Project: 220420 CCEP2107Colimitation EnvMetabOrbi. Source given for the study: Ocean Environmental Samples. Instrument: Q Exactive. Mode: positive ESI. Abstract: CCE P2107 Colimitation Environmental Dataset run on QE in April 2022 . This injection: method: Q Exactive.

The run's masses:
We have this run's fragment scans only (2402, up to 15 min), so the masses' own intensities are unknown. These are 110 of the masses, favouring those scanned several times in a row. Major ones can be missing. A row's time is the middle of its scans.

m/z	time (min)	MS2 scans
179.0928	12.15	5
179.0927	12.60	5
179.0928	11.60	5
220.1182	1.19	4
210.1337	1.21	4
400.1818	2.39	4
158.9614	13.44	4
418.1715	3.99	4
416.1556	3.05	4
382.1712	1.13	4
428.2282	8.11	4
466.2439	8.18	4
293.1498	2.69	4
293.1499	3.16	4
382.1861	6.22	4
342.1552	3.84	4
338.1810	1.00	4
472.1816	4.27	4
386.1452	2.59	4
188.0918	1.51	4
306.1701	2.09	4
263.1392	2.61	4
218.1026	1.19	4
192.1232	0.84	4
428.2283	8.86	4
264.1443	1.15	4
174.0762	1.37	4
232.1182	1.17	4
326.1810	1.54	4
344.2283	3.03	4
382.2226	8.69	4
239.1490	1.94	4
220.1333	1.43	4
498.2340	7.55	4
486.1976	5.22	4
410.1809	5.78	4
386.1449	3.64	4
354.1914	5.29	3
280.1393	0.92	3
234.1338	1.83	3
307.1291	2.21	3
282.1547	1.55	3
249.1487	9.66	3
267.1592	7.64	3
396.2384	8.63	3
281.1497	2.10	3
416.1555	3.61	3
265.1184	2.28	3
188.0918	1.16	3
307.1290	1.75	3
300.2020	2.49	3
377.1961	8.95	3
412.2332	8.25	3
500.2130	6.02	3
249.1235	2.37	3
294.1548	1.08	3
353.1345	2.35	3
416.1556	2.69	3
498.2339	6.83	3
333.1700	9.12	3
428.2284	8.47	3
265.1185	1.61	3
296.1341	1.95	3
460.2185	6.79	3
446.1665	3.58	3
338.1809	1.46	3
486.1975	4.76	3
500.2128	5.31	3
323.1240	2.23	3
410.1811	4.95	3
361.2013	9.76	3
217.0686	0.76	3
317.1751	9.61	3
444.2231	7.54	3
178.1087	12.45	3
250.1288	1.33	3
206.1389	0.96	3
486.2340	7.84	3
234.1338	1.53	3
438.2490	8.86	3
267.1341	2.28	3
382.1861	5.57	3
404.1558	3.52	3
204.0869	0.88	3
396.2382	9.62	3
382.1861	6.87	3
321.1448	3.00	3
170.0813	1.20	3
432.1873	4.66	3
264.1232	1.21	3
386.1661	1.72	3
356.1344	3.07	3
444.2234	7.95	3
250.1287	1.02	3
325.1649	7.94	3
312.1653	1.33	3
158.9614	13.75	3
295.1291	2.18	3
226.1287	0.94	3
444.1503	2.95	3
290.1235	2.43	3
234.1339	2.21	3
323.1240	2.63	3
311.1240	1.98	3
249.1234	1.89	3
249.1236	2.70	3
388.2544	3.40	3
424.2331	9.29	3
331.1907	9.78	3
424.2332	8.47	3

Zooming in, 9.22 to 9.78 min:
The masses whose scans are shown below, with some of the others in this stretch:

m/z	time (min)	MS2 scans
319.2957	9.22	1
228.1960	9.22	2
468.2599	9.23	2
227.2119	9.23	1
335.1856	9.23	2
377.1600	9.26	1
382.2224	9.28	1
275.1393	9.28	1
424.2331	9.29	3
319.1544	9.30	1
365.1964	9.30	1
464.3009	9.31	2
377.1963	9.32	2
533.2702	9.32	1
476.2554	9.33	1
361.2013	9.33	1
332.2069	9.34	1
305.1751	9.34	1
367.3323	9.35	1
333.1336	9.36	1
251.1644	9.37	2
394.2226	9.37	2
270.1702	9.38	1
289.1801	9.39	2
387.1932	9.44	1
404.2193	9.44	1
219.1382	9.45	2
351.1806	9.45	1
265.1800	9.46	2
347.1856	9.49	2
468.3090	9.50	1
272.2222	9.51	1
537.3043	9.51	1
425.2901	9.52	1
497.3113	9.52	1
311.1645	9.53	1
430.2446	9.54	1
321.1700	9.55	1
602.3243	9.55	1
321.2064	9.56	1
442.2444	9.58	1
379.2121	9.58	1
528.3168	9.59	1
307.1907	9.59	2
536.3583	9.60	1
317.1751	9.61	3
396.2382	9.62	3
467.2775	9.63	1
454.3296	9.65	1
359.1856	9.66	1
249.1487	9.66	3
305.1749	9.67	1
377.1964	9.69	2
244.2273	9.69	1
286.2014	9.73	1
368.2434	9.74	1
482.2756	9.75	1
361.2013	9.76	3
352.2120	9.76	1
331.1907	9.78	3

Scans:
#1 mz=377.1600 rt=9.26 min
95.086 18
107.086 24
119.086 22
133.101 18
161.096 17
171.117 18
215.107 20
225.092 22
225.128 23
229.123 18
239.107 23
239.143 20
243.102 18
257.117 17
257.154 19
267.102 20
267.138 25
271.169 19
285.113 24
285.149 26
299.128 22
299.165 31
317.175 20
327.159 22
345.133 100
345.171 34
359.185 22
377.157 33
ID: C20H25O7+; most likely C20H24O7 as [M+H]+. No structure assigned.
Fragment ions: 95.086 = C7H11+; 107.086 = C8H11+; 119.086 = C9H11+; 133.101 = C10H13+; 161.096 = C11H13O+; 171.117 = C13H15+; 215.107 = C14H15O2+ (loss of C6H10O5); 225.092 = C15H13O2+ (loss of C5H12O5); 225.128 = C16H17O+ (loss of C4H8O6); 229.123 = C15H17O2+ (loss of C5H8O5); 239.107 = C16H15O2+ (loss of C4H10O5); 239.143 = C17H19O+ (loss of C3H6O6); 243.102 = C15H15O3+ (loss of C5H10O4); 257.117 = C16H17O3+ (loss of C4H8O4); 257.154 = C17H21O2+ (loss of C3H4O5); 267.102 = C17H15O3+; 267.138 = C18H19O2+ (loss of C2H6O5); 271.169 = C18H23O2+ (loss of C2H2O5); 285.113 = C17H17O4+ (loss of C3H8O3); 285.149 = C18H21O3+ (loss of C2H4O4); 299.128 = C18H19O4+ (loss of C2H6O3); 299.165 = C19H23O3+ (loss of CH2O4); 345.133 = C19H21O6+ (loss of CH4O); 377.157 = C20H25O7+ (precursor)

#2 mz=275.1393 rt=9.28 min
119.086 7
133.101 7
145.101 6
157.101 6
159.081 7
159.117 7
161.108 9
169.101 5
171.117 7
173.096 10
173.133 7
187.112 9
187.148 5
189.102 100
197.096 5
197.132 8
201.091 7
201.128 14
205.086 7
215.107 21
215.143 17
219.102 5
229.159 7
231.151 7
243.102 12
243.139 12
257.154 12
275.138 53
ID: Formula candidates: C15H19N2O3+ 0.67. If right, neutral C15H18N2O3, [M+H]+. Assuming C15H19N2O3+: fragments: 219.102 C13H15O3+, 215.107 C14H15O2+, 205.086 C12H13O3+, 201.128 C14H17O+, 201.091 C13H13O2+, 197.096 C14H13O+, 189.102 C11H13N2O+, 187.148 C14H19+, 187.112 C13H15O+, 173.133 C13H17+, 173.096 C12H13O+, 171.117 C13H15+, 169.101 C13H13+, 161.108 C10H13N2+, 159.117 C12H15+, 159.081 C11H11O+, 157.101 C12H13+, 145.101 C11H13+, 133.101 C10H13+, 119.086 C9H11+.

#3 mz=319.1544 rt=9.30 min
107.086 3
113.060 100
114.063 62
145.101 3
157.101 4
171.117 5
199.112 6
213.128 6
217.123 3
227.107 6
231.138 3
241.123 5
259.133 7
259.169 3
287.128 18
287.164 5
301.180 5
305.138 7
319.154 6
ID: Tentative composition C18H23O5+.
Fragment ions: 113.060 = C6H9O2+; 171.117 = C13H15+ (loss of C5H8O5); 199.112 = C14H15O+ (loss of C4H8O4); 213.128 = C15H17O+ (loss of C3H6O4); 227.107 = C15H15O2+ (loss of C3H8O3); 241.123 = C16H17O2+ (loss of C2H6O3); 259.133 = C16H19O3+ (loss of C2H4O2); 287.128 = C17H19O4+ (loss of CH4O); 305.138 = C17H21O5+ (loss of CH2); 319.154 = C18H23O5+ (precursor)

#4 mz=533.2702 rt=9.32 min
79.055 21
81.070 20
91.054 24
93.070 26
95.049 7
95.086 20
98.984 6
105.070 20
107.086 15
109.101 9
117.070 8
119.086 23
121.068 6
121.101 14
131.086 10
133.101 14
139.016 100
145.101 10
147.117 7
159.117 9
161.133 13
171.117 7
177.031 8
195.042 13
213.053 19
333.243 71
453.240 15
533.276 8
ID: Formula candidates: C26H46O7PS+ 0.10. Fragments with one fitting formula: 171.117 C13H15+, 161.133 C12H17+, 159.117 C12H15+, 147.117 C11H15+, 145.101 C11H13+, 133.101 C10H13+, 131.086 C10H11+, 121.101 C9H13+, 119.086 C9H11+, 117.070 C9H9+, 109.101 C8H13+, 107.086 C8H11+, 105.070 C8H9+, 95.086 C7H11+, 95.049 C6H7O+, 93.070 C7H9+, 91.054 C7H7+, 81.070 C6H9+, 79.055 C6H7+. Possible markers: 91.054 (benzyl or tropylium).

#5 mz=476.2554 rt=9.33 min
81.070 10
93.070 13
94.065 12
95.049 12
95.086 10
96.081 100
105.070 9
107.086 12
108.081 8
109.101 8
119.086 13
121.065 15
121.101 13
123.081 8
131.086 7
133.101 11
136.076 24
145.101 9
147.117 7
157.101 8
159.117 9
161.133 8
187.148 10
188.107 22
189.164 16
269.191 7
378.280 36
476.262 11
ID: Neutral losses: H3PO4 to 378.280. Fragments with one fitting formula: 161.133 C12H17+, 159.117 C12H15+, 157.101 C12H13+, 147.117 C11H15+, 145.101 C11H13+, 136.076 C8H10NO+, 133.101 C10H13+, 131.086 C10H11+, 123.081 C8H11O+, 121.101 C9H13+, 121.065 C8H9O+, 119.086 C9H11+, 109.101 C8H13+, 108.081 C7H10N+, 107.086 C8H11+, 105.070 C8H9+, 96.081 C6H10N+, 95.086 C7H11+, 95.049 C6H7O+, 94.065 C6H8N+, 93.070 C7H9+, 81.070 C6H9+. Possible markers: 136.076 (tyrosine immonium).

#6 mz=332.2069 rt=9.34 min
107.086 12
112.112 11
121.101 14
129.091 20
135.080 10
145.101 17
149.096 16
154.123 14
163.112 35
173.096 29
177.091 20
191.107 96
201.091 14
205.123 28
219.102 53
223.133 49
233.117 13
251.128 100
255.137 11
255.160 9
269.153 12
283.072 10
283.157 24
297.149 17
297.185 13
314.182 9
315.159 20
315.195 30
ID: C16H30NO6+; most likely C16H26O6 as [M+NH4]+. No structure assigned.
Fragment ions: 107.086 = C8H11+; 121.101 = C9H13+; 129.091 = C7H13O2+; 135.080 = C9H11O+; 145.101 = C11H13+; 149.096 = C10H13O+; 154.123 = C9H16NO+ (loss of C7H14O5); 163.112 = C11H15O+; 173.096 = C12H13O+; 177.091 = C11H13O2+; 201.091 = C13H13O2+; 205.123 = C13H17O2+; 219.102 = C13H15O3+; 223.133 = C13H19O3+; 233.117 = C14H17O3+; 251.128 = C14H19O4+; 255.160 = C14H23O4+ (loss of C2H7NO2)

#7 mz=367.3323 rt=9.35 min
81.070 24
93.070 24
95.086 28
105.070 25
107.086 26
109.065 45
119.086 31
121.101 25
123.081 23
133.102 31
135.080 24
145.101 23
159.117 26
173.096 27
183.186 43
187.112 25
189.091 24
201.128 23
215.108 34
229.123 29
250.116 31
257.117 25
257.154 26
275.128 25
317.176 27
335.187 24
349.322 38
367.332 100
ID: [M+H]+ of C22H42N2O2, probably 1,13-diazacyclotetracosane-2,14-dione, O=C1CCCCCCCCCCNC(=O)CCCCCCCCCCN1. This scan alone may not settle the call.
Fragment ions: 81.070 = C6H9+; 93.070 = C7H9+; 95.086 = C7H11+; 105.070 = C8H9+; 107.086 = C8H11+; 109.065 = C7H9O+; 119.086 = C9H11+; 121.101 = C9H13+; 123.081 = C8H11O+; 133.102 = C10H13+; 135.080 = C9H11O+; 145.101 = C11H13+; 159.117 = C12H15+; 173.096 = C12H13O+; 183.186 = C11H23N2+ (loss of C11H20O2); 187.112 = C13H15O+; 201.128 = C14H17O+; 349.322 = C22H41N2O+ (loss of H2O); 367.332 = C22H43N2O2+ (precursor)
Candidates for C22H42N2O2 [M+H]+, with the chance of each: 1,13-diazacyclotetracosane-2,14-dione, O=C1CCCCCCCCCCNC(=O)CCCCCCCCCCN1, p=0.72; none of these, p=0.28

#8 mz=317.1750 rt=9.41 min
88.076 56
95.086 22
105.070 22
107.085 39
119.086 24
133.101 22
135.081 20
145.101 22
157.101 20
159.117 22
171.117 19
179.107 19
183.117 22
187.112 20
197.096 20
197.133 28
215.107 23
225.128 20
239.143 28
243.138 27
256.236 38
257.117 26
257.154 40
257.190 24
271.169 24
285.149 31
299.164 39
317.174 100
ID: Ion formula C19H25O4+; adduct and structure open.
Fragment ions: 95.086 = C7H11+; 105.070 = C8H9+; 107.085 = C8H11+; 119.086 = C9H11+ (loss of C10H14O4); 133.101 = C10H13+ (loss of C9H12O4); 135.081 = C9H11O+ (loss of C10H14O3); 145.101 = C11H13+ (loss of C8H12O4); 157.101 = C12H13+ (loss of C7H12O4); 159.117 = C12H15+ (loss of C7H10O4); 171.117 = C13H15+ (loss of C6H10O4); 179.107 = C11H15O2+ (loss of C8H10O2); 183.117 = C14H15+ (loss of C5H10O4); 187.112 = C13H15O+ (loss of C6H10O3); 197.096 = C14H13O+ (loss of C5H12O3); 197.133 = C15H17+ (loss of C4H8O4); 215.107 = C14H15O2+ (loss of C5H10O2); 225.128 = C16H17O+ (loss of C3H8O3); 239.143 = C17H19O+ (loss of C2H6O3); 243.138 = C16H19O2+ (loss of C3H6O2); 257.117 = C16H17O3+ (loss of C3H8O); 257.154 = C17H21O2+ (loss of C2H4O2); 271.169 = C18H23O2+ (loss of CH2O2); 285.149 = C18H21O3+ (loss of CH4O); 299.164 = C19H23O3+ (loss of H2O); 317.174 = C19H25O4+ (precursor)

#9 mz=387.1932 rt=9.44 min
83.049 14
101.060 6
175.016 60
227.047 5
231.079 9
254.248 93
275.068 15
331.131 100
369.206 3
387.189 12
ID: C21H27N2O5+; most likely C21H26N2O5 as [M+H]+. No structure assigned. Some main peaks are unassigned, so the spectrum may be mixed.

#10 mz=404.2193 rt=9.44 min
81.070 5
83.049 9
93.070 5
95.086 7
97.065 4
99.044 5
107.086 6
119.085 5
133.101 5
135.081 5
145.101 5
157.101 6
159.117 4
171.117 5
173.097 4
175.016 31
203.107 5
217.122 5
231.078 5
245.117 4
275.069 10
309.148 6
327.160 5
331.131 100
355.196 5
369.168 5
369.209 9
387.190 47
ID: Appears at about the same time as scan 9, and together they fit one molecule, C21H26N2O5, as [M+H]+ there and [M+NH4]+ here. From this scan alone: Likely metal adduct ion.

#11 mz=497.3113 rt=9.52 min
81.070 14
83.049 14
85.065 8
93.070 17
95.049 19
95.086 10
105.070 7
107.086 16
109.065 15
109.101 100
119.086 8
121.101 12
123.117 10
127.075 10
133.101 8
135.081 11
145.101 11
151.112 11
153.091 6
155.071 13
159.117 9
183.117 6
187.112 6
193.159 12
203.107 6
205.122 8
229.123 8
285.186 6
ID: C27H45O8+; most likely C27H44O8 as [M+H]+. No structure assigned.
Fragment ions: 81.070 = C6H9+; 83.049 = C5H7O+; 85.065 = C5H9O+; 93.070 = C7H9+; 95.049 = C6H7O+; 95.086 = C7H11+; 105.070 = C8H9+; 107.086 = C8H11+; 109.065 = C7H9O+; 109.101 = C8H13+; 119.086 = C9H11+; 121.101 = C9H13+; 123.117 = C9H15+; 127.075 = C7H11O2+; 133.101 = C10H13+; 135.081 = C9H11O+; 145.101 = C11H13+; 151.112 = C10H15O+; 153.091 = C9H13O2+; 155.071 = C8H11O3+; 159.117 = C12H15+; 183.117 = C14H15+; 187.112 = C13H15O+; 193.159 = C13H21O+; 203.107 = C13H15O2+; 205.122 = C13H17O2+; 229.123 = C15H17O2+

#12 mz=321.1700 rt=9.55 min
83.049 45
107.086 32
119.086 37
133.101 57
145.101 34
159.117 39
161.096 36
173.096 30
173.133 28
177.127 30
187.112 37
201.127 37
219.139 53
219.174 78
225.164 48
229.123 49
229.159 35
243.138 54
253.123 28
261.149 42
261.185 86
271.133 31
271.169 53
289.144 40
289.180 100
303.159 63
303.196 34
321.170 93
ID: Ion formula C18H25O5+; adduct and structure open.
Fragment ions: 83.049 = C5H7O+; 107.086 = C8H11+; 119.086 = C9H11+; 133.101 = C10H13+ (loss of C8H12O5); 145.101 = C11H13+ (loss of C7H12O5); 159.117 = C12H15+ (loss of C6H10O5); 161.096 = C11H13O+ (loss of C7H12O4); 173.096 = C12H13O+ (loss of C6H12O4); 173.133 = C13H17+ (loss of C5H8O5); 177.127 = C12H17O+ (loss of C6H8O4); 187.112 = C13H15O+ (loss of C5H10O4); 201.127 = C14H17O+ (loss of C4H8O4); 219.139 = C14H19O2+ (loss of C4H6O3); 219.174 = C15H23O+ (loss of C3H2O4); 225.164 = C17H21+ (loss of CH4O5); 229.123 = C15H17O2+ (loss of C3H8O3); 229.159 = C16H21O+ (loss of C2H4O4); 243.138 = C16H19O2+ (loss of C2H6O3); 253.123 = C17H17O2+; 261.149 = C16H21O3+ (loss of C2H4O2); 271.133 = C17H19O3+; 289.144 = C17H21O4+ (loss of CH4O); 303.159 = C18H23O4+ (loss of H2O); 321.170 = C18H25O5+ (precursor)

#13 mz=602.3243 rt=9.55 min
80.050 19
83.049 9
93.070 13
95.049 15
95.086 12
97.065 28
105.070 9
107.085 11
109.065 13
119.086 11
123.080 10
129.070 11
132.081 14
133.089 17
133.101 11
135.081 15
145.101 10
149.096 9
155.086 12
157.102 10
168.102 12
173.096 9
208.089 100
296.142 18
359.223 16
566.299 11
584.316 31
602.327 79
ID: Fragments with one fitting formula: 168.102 C9H14NO2+, 157.102 C12H13+, 155.086 C12H11+, 149.096 C10H13O+, 145.101 C11H13+, 135.081 C9H11O+, 133.101 C10H13+, 132.081 C9H10N+, 129.070 C10H9+, 123.080 C8H11O+, 119.086 C9H11+, 109.065 C7H9O+, 107.085 C8H11+, 105.070 C8H9+, 97.065 C6H9O+, 95.086 C7H11+, 95.049 C6H7O+, 93.070 C7H9+, 83.049 C5H7O+, 80.050 C5H6N+.

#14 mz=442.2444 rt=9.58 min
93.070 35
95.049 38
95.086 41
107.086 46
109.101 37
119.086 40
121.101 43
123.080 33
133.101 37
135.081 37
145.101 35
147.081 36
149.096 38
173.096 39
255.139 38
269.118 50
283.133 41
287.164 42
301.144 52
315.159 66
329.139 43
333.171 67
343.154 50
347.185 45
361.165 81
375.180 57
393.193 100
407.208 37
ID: C22H36NO8+; most likely C22H32O8 as [M+NH4]+. No structure assigned.
Fragment ions: 93.070 = C7H9+; 95.049 = C6H7O+; 95.086 = C7H11+; 107.086 = C8H11+; 109.101 = C8H13+; 119.086 = C9H11+; 121.101 = C9H13+; 123.080 = C8H11O+; 133.101 = C10H13+; 135.081 = C9H11O+; 145.101 = C11H13+; 147.081 = C10H11O+; 149.096 = C10H13O+; 173.096 = C12H13O+; 315.159 = C19H23O4+; 329.139 = C19H21O5+; 333.171 = C19H25O5+; 343.154 = C20H23O5+; 347.185 = C20H27O5+; 361.165 = C20H25O6+; 375.180 = C21H27O6+; 407.208 = C22H31O7+ (loss of H2O + NH3)

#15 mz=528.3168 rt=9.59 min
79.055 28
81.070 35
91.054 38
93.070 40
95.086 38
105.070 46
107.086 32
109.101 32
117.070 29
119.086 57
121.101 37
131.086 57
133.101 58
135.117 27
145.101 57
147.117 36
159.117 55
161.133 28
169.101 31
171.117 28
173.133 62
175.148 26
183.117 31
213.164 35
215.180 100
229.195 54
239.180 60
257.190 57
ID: Tentative composition C27H46NO9+.
Fragment ions: 79.055 = C6H7+; 81.070 = C6H9+; 91.054 = C7H7+; 93.070 = C7H9+; 95.086 = C7H11+; 105.070 = C8H9+; 107.086 = C8H11+; 109.101 = C8H13+; 117.070 = C9H9+; 119.086 = C9H11+; 121.101 = C9H13+; 131.086 = C10H11+; 133.101 = C10H13+; 135.117 = C10H15+; 145.101 = C11H13+; 147.117 = C11H15+; 159.117 = C12H15+; 161.133 = C12H17+; 169.101 = C13H13+; 171.117 = C13H15+; 173.133 = C13H17+; 175.148 = C13H19+; 183.117 = C14H15+; 213.164 = C16H21+; 215.180 = C16H23+; 229.195 = C17H25+; 239.180 = C18H23+; 257.190 = C18H25O+

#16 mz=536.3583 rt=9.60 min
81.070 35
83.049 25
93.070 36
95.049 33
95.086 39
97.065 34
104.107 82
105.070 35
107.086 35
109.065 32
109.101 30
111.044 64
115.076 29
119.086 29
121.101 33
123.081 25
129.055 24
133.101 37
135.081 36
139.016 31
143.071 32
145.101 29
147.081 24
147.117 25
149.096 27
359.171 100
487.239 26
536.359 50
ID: Tentative composition C30H50NO7+. This scan alone may not settle the call.
Fragment ions: 81.070 = C6H9+; 83.049 = C5H7O+; 93.070 = C7H9+; 95.049 = C6H7O+; 95.086 = C7H11+; 97.065 = C6H9O+; 104.107 = C5H14NO+; 105.070 = C8H9+; 107.086 = C8H11+; 109.065 = C7H9O+; 109.101 = C8H13+; 111.044 = C6H7O2+; 115.076 = C6H11O2+; 119.086 = C9H11+; 121.101 = C9H13+; 123.081 = C8H11O+; 129.055 = C6H9O3+; 133.101 = C10H13+; 135.081 = C9H11O+; 143.071 = C7H11O3+; 145.101 = C11H13+; 147.081 = C10H11O+; 147.117 = C11H15+; 149.096 = C10H13O+; 536.359 = C30H50NO7+ (precursor)

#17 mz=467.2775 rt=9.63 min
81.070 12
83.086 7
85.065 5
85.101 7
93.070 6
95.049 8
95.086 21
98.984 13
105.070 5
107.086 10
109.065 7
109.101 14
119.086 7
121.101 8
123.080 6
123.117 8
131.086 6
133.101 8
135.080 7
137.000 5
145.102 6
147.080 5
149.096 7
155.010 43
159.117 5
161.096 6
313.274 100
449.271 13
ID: Tentative composition C22H44O8P+. Class: Glycerophospholipids.
Fragment ions: 81.070 = C6H9+; 83.086 = C6H11+; 85.065 = C5H9O+; 85.101 = C6H13+; 93.070 = C7H9+; 95.049 = C6H7O+; 95.086 = C7H11+; 98.984 = H4O4P+; 105.070 = C8H9+; 107.086 = C8H11+; 109.065 = C7H9O+; 109.101 = C8H13+; 119.086 = C9H11+; 121.101 = C9H13+; 123.080 = C8H11O+; 123.117 = C9H15+; 131.086 = C10H11+; 133.101 = C10H13+; 135.080 = C9H11O+; 137.000 = C3H6O4P+; 145.102 = C11H13+; 147.080 = C10H11O+; 149.096 = C10H13O+; 155.010 = C3H8O5P+; 159.117 = C12H15+; 161.096 = C11H13O+; 313.274 = C19H37O3+ (loss of C3H7O5P)

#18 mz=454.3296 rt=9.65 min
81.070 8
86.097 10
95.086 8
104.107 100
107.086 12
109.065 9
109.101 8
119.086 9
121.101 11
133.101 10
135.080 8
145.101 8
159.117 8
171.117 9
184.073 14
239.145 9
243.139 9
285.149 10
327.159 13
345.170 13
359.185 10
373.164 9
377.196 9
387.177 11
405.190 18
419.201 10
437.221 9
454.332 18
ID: Tentatively the lipid LPC O-14:0 (C22H48NO6P, [M+H]+). This scan alone may not settle the call.
Fragment ions: 81.070 = C6H9+; 86.097 = C5H12N+; 95.086 = C7H11+; 104.107 = C5H14NO+; 107.086 = C8H11+; 109.065 = C7H9O+; 109.101 = C8H13+; 119.086 = C9H11+; 121.101 = C9H13+; 133.101 = C10H13+; 135.080 = C9H11O+; 145.101 = C11H13+; 159.117 = C12H15+; 171.117 = C13H15+; 184.073 = C5H15NO4P+; 454.332 = C22H49NO6P+ (precursor)

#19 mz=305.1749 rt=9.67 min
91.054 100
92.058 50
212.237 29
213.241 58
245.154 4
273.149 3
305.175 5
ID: Tentative composition C18H25O4+.

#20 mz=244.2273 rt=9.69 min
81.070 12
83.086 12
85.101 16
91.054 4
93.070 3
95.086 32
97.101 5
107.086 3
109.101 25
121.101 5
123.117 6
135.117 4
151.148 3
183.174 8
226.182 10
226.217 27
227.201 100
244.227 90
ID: Likely N-lauroylethanolamine, CCCCCCCCCCCC(=O)NCCO or a close isomer (C14H29NO2, [M+H]+). Class: Organonitrogen compounds.
Fragment ions: 81.070 = C6H9+; 83.086 = C6H11+ (loss of C8H19NO2); 85.101 = C6H13+ (loss of C8H17NO2); 95.086 = C7H11+; 97.101 = C7H13+ (loss of C7H17NO2); 109.101 = C8H13+; 121.101 = C9H13+; 123.117 = C9H15+; 183.174 = C12H23O+ (loss of C2H7NO); 226.217 = C14H28NO+ (loss of H2O); 227.201 = C14H27O2+ (loss of NH3); 244.227 = C14H30NO2+ (precursor)

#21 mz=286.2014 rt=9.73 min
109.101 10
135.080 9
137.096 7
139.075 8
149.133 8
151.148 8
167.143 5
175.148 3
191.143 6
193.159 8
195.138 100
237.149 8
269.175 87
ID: Ion formula C15H28NO4+; adduct and structure open.
Fragment ions: 109.101 = C8H13+ (loss of C7H15NO4); 135.080 = C9H11O+; 137.096 = C9H13O+ (loss of C6H15NO3); 139.075 = C8H11O2+ (loss of C7H17NO2); 149.133 = C11H17+ (loss of C4H11NO4); 151.148 = C11H19+ (loss of C4H9NO4); 167.143 = C11H19O+ (loss of C4H9NO3); 191.143 = C13H19O+; 193.159 = C13H21O+ (loss of C2H7NO3); 195.138 = C12H19O2+ (loss of C3H9NO2); 237.149 = C14H21O3+; 269.175 = C15H25O4+ (loss of NH3)

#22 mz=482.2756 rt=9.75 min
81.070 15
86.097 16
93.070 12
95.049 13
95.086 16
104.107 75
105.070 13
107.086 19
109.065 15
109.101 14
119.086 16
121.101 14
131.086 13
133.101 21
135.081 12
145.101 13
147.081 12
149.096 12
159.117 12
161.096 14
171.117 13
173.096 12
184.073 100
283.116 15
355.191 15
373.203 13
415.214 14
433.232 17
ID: Formula candidates: C25H40NO8+ 0.60. Assuming C25H40NO8+: assigned product ions: 355.191 C22H27O4+, 173.096 C12H13O+, 171.117 C13H15+, 161.096 C11H13O+, 159.117 C12H15+, 149.096 C10H13O+, 147.081 C10H11O+, 145.101 C11H13+, 135.081 C9H11O+, 133.101 C10H13+, 131.086 C10H11+, 121.101 C9H13+, 119.086 C9H11+, 109.101 C8H13+, 109.065 C7H9O+, 107.086 C8H11+, 105.070 C8H9+, 95.086 C7H11+, 95.049 C6H7O+, 93.070 C7H9+, 81.070 C6H9+.

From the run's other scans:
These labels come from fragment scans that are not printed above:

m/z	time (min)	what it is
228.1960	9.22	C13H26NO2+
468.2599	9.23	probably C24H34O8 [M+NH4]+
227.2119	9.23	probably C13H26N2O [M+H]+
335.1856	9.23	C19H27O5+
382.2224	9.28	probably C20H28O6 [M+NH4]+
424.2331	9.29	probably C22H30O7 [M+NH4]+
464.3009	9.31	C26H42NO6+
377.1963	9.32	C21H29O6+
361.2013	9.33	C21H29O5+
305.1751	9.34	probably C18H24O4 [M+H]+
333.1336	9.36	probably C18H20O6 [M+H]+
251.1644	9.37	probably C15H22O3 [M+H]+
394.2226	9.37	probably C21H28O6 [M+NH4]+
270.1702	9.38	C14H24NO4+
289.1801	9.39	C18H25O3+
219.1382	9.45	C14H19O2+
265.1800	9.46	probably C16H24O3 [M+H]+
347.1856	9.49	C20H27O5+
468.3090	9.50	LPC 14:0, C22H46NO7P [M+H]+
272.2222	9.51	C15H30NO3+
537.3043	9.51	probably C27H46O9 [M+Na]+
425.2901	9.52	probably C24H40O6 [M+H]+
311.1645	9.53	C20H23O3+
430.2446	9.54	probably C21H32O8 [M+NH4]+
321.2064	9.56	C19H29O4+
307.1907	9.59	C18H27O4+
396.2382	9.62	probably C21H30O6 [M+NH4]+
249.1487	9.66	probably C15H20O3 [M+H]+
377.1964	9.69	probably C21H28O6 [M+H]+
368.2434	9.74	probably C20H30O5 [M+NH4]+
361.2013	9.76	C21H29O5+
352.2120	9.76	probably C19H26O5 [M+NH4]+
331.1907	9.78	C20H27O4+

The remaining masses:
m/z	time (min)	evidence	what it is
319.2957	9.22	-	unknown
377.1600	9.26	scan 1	probably C20H24O7 [M+H]+
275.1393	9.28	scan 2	unknown
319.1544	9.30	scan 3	tentatively C18H23O5+
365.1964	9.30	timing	probably [M+H]+ of the molecule that gives 382.2224 (C20H28O6)
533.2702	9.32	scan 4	unknown
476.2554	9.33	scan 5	unknown
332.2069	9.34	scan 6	probably C16H26O6 [M+NH4]+
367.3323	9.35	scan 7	likely 1,13-diazacyclotetracosane-2,14-dione, C22H42N2O2 [M+H]+, usually a lab contaminant
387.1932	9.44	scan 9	probably C21H26N2O5 [M+H]+ (the spectrum may be mixed)
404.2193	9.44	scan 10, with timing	probably [M+NH4]+ of the molecule that gives 387.1932 (C21H26N2O5)
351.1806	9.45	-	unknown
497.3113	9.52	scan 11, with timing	probably [M+H-H2O]+ of the molecule that gives 537.3043 (C27H46O9)
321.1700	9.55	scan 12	C18H25O5+
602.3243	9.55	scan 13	unknown
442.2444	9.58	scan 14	probably C22H32O8 [M+NH4]+
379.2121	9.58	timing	probably [M+H]+ of the molecule that gives 396.2382 (C21H30O6)
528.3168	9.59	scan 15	tentatively C27H46NO9+
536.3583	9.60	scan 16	tentatively C30H50NO7+
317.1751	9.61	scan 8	C19H25O4+
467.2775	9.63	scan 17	tentatively C22H44O8P+
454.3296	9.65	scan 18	tentatively LPC O-14:0, C22H48NO6P [M+H]+
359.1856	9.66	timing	probably [M+H-H2O]+ of the molecule that gives 377.1964 (C21H28O6)
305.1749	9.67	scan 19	tentatively C18H25O4+
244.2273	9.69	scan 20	likely N-lauroylethanolamine or an isomer, C14H29NO2 [M+H]+
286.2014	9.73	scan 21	C15H28NO4+
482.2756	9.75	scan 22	unknown

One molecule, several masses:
- At 9.28 min, 2 masses probably come from one molecule, C20H28O6: 382.2224 [M+NH4]+ and 365.1964 [M+H]+.
- At 9.44 min, 2 masses probably come from one molecule, C21H26N2O5: 387.1932 [M+H]+ and 404.2193 [M+NH4]+.
- At 9.51 min, 2 masses probably come from one molecule, C27H46O9: 537.3043 [M+Na]+ and 497.3113 [M+H-H2O]+.
- At 9.62 min, 2 masses probably come from one molecule, C21H30O6: 396.2382 [M+NH4]+ and 379.2121 [M+H]+.
- At 9.69 min, 2 masses probably come from one molecule, C21H28O6: 377.1964 [M+H]+ and 359.1856 [M+H-H2O]+.